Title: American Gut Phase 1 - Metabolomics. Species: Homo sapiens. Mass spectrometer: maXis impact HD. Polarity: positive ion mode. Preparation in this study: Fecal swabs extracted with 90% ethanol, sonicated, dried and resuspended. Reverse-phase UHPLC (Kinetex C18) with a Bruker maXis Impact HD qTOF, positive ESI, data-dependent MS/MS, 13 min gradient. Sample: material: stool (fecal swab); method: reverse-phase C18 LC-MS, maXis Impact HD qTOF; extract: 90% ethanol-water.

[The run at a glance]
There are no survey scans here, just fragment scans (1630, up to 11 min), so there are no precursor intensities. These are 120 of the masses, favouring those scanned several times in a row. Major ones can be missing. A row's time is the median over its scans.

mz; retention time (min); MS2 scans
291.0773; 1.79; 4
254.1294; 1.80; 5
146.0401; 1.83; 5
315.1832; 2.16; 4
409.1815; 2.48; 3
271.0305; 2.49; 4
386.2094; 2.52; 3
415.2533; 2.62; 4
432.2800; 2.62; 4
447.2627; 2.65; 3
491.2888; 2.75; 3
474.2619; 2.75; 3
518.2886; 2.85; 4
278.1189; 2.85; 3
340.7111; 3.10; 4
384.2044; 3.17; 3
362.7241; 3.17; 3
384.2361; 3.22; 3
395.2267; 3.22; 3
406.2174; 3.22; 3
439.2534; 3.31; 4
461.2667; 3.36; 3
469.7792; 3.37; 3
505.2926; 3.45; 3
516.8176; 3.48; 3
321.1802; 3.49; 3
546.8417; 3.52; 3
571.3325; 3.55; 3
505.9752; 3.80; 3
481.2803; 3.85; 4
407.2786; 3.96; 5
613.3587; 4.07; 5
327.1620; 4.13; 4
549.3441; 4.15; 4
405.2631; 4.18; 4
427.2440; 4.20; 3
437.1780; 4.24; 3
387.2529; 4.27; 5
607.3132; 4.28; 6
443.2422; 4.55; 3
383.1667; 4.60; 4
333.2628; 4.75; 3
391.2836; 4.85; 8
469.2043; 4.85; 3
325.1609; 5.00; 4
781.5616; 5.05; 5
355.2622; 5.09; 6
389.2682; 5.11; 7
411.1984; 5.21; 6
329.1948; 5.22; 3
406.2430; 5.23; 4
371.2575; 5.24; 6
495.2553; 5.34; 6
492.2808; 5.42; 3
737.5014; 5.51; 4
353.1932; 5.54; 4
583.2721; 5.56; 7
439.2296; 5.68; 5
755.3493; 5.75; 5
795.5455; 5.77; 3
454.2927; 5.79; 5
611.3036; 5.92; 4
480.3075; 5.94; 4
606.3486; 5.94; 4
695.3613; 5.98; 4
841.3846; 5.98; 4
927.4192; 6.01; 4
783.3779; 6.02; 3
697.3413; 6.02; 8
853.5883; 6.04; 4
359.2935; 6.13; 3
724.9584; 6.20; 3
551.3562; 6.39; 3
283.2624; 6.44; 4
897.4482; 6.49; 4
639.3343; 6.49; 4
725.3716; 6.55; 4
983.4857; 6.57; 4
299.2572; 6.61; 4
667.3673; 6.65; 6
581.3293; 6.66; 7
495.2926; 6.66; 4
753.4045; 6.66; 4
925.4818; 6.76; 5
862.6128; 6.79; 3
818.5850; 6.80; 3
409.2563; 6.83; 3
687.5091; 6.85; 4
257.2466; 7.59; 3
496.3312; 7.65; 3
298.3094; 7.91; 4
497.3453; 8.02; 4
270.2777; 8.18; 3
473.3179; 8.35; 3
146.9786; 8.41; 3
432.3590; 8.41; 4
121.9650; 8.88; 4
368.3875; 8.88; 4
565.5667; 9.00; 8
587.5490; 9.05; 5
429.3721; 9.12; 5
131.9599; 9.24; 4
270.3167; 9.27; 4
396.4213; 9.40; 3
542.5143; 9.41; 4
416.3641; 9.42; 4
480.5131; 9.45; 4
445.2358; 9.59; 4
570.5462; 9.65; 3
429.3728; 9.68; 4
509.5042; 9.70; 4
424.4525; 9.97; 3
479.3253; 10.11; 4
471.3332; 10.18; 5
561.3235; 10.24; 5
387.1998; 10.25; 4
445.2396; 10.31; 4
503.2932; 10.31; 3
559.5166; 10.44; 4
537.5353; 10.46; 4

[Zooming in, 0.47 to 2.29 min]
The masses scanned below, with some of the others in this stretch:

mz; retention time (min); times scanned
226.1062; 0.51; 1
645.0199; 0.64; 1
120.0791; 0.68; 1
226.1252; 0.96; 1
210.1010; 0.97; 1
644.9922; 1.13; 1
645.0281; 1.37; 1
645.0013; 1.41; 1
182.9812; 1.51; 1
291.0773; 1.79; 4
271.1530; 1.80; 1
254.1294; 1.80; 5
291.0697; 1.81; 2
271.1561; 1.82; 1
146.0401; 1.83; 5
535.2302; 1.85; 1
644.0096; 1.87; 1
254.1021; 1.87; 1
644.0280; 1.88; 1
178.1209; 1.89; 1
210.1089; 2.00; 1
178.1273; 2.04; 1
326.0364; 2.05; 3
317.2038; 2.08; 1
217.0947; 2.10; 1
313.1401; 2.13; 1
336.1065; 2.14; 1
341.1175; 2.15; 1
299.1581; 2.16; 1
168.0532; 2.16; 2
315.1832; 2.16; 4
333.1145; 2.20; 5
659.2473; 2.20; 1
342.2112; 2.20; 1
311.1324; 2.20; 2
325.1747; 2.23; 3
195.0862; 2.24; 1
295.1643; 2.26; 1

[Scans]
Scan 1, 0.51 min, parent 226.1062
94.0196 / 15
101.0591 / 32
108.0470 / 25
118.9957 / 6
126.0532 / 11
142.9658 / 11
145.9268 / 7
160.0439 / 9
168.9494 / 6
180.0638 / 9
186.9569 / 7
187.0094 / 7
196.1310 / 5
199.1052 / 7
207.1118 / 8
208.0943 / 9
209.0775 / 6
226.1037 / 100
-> Neutral losses: H2O to 208.0943, C2H6O to 180.0638.

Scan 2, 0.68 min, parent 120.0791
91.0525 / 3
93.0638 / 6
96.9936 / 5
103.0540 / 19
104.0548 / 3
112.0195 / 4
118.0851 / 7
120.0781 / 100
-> Fragments with one fitting formula: 103.0540 C8H7+.

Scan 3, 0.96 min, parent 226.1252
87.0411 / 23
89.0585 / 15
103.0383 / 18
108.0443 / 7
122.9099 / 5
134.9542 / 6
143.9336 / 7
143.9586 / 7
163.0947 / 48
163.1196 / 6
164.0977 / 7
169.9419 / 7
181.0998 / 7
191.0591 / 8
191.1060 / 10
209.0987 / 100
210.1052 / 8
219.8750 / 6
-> Neutral losses: NH3 to 209.0987.

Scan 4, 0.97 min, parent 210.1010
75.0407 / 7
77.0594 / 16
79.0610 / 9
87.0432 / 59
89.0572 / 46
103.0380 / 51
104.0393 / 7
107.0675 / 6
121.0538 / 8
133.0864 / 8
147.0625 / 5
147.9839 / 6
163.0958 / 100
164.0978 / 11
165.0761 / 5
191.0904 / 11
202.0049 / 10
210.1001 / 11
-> Fragments with one fitting formula: 133.0864 C6H13O3+, 87.0432 C4H7O2+, 77.0594 C3H9O2+.

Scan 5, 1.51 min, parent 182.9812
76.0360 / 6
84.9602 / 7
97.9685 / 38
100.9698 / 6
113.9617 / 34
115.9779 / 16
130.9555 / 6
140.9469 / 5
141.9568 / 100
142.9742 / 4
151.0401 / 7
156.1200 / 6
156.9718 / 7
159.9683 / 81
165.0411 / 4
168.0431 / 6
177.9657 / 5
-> Likely inorganic or metal-containing ion.

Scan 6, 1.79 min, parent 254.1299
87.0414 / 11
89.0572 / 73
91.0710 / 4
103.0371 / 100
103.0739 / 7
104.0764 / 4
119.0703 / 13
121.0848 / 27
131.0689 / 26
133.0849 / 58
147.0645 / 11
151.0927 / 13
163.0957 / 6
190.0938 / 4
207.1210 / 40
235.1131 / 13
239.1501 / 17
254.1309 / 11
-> No annotation.

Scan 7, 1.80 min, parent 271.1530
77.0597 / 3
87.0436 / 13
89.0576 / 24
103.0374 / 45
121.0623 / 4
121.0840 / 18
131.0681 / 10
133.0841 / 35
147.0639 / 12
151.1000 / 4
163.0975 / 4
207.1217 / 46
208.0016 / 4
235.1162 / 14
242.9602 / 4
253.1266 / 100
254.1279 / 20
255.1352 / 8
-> Ion formula probably C14H23O5+. This spectrum alone may not be enough to confirm it. Much of the strong signal is not assigned to this ion.

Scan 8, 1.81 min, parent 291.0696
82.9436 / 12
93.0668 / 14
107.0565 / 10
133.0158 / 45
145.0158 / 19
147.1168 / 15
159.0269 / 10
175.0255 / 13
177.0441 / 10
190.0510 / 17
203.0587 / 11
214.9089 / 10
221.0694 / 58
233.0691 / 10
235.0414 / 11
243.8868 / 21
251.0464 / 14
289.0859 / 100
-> Neutral losses: C5H8O4 to 159.0269.

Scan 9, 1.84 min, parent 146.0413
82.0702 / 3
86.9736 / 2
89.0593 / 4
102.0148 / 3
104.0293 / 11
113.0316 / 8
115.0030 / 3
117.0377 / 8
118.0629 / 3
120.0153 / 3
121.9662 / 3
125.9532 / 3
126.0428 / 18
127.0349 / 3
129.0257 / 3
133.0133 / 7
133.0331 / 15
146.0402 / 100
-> Not annotated.

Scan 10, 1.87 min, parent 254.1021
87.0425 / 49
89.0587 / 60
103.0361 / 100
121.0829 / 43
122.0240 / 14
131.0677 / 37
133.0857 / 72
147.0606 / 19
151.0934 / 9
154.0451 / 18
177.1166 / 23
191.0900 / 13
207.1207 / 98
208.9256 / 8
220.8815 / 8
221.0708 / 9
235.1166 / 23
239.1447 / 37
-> Ion formula probably C12H16NO5+. This spectrum alone may not be enough to confirm it. Much of the strong signal is not assigned to this ion.

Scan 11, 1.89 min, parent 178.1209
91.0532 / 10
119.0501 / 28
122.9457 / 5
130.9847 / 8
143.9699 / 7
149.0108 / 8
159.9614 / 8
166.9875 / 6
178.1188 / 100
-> Ion formula probably C9H17NNaO+. Another ion of the same compound would help confirm this.

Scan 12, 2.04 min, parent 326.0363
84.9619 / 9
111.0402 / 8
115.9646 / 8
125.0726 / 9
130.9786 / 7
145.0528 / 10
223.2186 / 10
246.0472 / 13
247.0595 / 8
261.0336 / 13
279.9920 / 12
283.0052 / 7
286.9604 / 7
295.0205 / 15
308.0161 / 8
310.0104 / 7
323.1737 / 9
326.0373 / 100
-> Ion formula probably C11H12N5O3S2+. A better scan would help confirm this.

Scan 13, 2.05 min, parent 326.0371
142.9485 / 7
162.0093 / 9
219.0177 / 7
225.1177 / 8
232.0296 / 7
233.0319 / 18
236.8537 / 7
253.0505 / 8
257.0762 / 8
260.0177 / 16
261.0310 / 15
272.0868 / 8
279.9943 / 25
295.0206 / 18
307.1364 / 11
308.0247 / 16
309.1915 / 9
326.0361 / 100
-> Ion formula probably C11H12N5O3S2+. A better scan would help confirm this.

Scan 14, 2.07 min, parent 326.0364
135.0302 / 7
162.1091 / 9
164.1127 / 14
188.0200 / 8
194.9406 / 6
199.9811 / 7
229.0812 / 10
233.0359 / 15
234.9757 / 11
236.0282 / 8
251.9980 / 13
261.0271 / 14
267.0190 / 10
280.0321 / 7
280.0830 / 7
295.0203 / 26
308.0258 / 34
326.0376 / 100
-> Ion formula probably C11H12N5O3S2+. A better scan would help confirm this.

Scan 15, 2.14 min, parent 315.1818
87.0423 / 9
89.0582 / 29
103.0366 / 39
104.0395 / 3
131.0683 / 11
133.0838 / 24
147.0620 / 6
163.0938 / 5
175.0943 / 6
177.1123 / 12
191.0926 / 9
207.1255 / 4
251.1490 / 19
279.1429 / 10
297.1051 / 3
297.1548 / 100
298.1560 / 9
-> Reads as magnesium adduct ion (MgC15H31O3S+).

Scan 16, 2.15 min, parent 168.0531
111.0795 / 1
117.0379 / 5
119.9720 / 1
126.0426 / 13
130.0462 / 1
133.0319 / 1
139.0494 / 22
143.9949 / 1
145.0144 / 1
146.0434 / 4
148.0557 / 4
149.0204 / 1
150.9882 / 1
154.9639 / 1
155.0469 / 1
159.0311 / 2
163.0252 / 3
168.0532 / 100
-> Neutral losses: C2H2O to 126.0426. Fragments with one fitting formula: 139.0494 C6H7N2O2+.

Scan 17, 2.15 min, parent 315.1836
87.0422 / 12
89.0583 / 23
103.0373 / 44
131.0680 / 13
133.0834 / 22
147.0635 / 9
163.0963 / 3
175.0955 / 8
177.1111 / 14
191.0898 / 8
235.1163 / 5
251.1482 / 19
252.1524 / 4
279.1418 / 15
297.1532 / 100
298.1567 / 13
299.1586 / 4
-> Reads as magnesium adduct ion (MgC15H31O3S+).

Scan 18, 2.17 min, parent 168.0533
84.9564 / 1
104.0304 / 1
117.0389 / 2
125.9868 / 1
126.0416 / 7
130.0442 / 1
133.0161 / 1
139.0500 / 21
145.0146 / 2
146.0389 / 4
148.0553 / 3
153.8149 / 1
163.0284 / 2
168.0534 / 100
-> Neutral losses: C2H2O to 126.0416. Fragments with one fitting formula: 139.0500 C6H7N2O2+.

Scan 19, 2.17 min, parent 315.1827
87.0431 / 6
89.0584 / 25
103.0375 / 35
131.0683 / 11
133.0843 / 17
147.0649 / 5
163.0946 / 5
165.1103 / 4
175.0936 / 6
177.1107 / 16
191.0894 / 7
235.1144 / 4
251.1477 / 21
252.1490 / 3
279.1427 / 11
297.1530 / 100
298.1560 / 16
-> Reads as magnesium adduct ion (MgC15H31O3S+).

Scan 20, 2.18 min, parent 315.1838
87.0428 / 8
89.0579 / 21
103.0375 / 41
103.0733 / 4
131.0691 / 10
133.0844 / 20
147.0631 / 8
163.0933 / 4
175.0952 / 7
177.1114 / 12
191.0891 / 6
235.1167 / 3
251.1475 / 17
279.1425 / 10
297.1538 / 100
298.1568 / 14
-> Reads as magnesium adduct ion (MgC15H31O3S+).

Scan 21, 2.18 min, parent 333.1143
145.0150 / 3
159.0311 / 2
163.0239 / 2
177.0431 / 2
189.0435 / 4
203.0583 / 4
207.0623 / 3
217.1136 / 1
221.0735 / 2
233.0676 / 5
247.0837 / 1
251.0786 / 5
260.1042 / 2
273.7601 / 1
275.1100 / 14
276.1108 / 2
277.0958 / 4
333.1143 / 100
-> Ion formula probably C12H22NaO9+. A better scan would help confirm this.

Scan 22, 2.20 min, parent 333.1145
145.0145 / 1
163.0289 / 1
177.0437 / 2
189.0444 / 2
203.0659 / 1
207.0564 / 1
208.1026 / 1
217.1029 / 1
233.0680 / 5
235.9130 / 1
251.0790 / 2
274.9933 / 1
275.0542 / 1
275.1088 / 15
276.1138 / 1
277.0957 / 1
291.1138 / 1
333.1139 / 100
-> Ion formula probably C12H22NaO9+. A better scan would help confirm this.
Peak formulas, by exact mass: 217.1029: C8H18NaO5+; 275.1088: C10H20NaO7+ (loss of C2H2O2); 333.1139: precursor

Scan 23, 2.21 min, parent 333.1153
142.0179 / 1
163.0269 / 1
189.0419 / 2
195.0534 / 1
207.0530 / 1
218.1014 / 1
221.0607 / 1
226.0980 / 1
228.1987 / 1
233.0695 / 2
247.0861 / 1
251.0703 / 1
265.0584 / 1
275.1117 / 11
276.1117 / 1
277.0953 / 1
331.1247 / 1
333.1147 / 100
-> Ion formula probably C12H22NaO9+. A better scan would help confirm this.
Peak formulas, by exact mass: 275.1117: C12H19O7+; 333.1147: precursor

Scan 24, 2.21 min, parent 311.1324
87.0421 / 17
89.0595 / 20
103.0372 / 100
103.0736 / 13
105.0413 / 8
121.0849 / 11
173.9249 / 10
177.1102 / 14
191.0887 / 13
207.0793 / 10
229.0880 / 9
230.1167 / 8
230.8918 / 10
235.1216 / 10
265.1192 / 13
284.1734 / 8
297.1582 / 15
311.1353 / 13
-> Ion formula probably C12H23O9+. A better scan would help confirm this. Much of the strong signal is not assigned to this ion.

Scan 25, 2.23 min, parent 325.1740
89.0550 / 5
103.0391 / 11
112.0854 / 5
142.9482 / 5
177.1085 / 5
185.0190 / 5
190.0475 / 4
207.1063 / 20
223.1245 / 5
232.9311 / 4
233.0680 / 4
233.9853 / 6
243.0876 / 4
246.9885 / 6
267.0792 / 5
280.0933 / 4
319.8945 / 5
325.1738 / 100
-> Ion formula probably C16H25N2O5+. A better scan would help confirm this.

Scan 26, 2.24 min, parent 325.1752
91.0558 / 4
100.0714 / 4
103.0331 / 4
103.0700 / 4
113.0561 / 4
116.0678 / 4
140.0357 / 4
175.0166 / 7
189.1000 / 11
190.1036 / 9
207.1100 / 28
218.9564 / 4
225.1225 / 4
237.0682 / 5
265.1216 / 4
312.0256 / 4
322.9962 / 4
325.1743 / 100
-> Ion formula probably C16H25N2O5+. A better scan would help confirm this.

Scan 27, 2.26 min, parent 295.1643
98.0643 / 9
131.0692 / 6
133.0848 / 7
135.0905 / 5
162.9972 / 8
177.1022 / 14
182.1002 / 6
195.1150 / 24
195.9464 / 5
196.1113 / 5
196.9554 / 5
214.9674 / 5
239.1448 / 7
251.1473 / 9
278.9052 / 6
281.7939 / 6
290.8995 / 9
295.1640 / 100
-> Composition C15H23N2O4+; not identified further. A better scan would help confirm this.

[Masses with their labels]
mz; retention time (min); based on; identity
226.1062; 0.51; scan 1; unknown
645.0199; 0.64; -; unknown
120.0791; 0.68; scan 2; unknown
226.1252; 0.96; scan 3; unknown
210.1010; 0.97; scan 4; unknown
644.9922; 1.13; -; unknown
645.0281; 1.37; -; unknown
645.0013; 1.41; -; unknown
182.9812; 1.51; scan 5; probably an inorganic or metal-containing ion
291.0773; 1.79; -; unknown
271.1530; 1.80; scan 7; tentatively C14H23O5+ (the spectrum may be mixed)
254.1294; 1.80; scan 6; unknown
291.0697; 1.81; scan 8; unknown
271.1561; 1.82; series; likely an ethoxylated polymer, one of a series 44.026 Da apart in neutral mass
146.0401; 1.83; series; likely an ethoxylated polymer, one of a series 44.026 Da apart in neutral mass
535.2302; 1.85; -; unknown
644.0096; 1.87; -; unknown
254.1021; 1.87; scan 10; tentatively C12H16NO5+ (the spectrum may be mixed)
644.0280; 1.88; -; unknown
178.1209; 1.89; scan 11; tentatively C9H17NNaO+
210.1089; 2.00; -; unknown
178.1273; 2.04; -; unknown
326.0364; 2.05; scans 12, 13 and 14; tentatively C11H12N5O3S2+
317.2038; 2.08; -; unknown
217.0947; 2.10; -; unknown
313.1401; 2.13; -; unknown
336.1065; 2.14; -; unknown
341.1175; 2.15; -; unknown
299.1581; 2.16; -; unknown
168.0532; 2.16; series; likely an ethoxylated polymer, one of a series 44.026 Da apart in neutral mass
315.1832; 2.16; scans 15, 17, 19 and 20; probably a magnesium adduct ion, in a PEG-type series, so probably a contaminant
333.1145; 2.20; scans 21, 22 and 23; tentatively C12H22NaO9+
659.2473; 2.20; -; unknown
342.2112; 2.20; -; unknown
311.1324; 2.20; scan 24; tentatively C12H23O9+ (the spectrum may be mixed)
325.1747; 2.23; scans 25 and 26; tentatively C16H25N2O5+
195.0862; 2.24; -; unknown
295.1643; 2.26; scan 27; probably C15H23N2O4+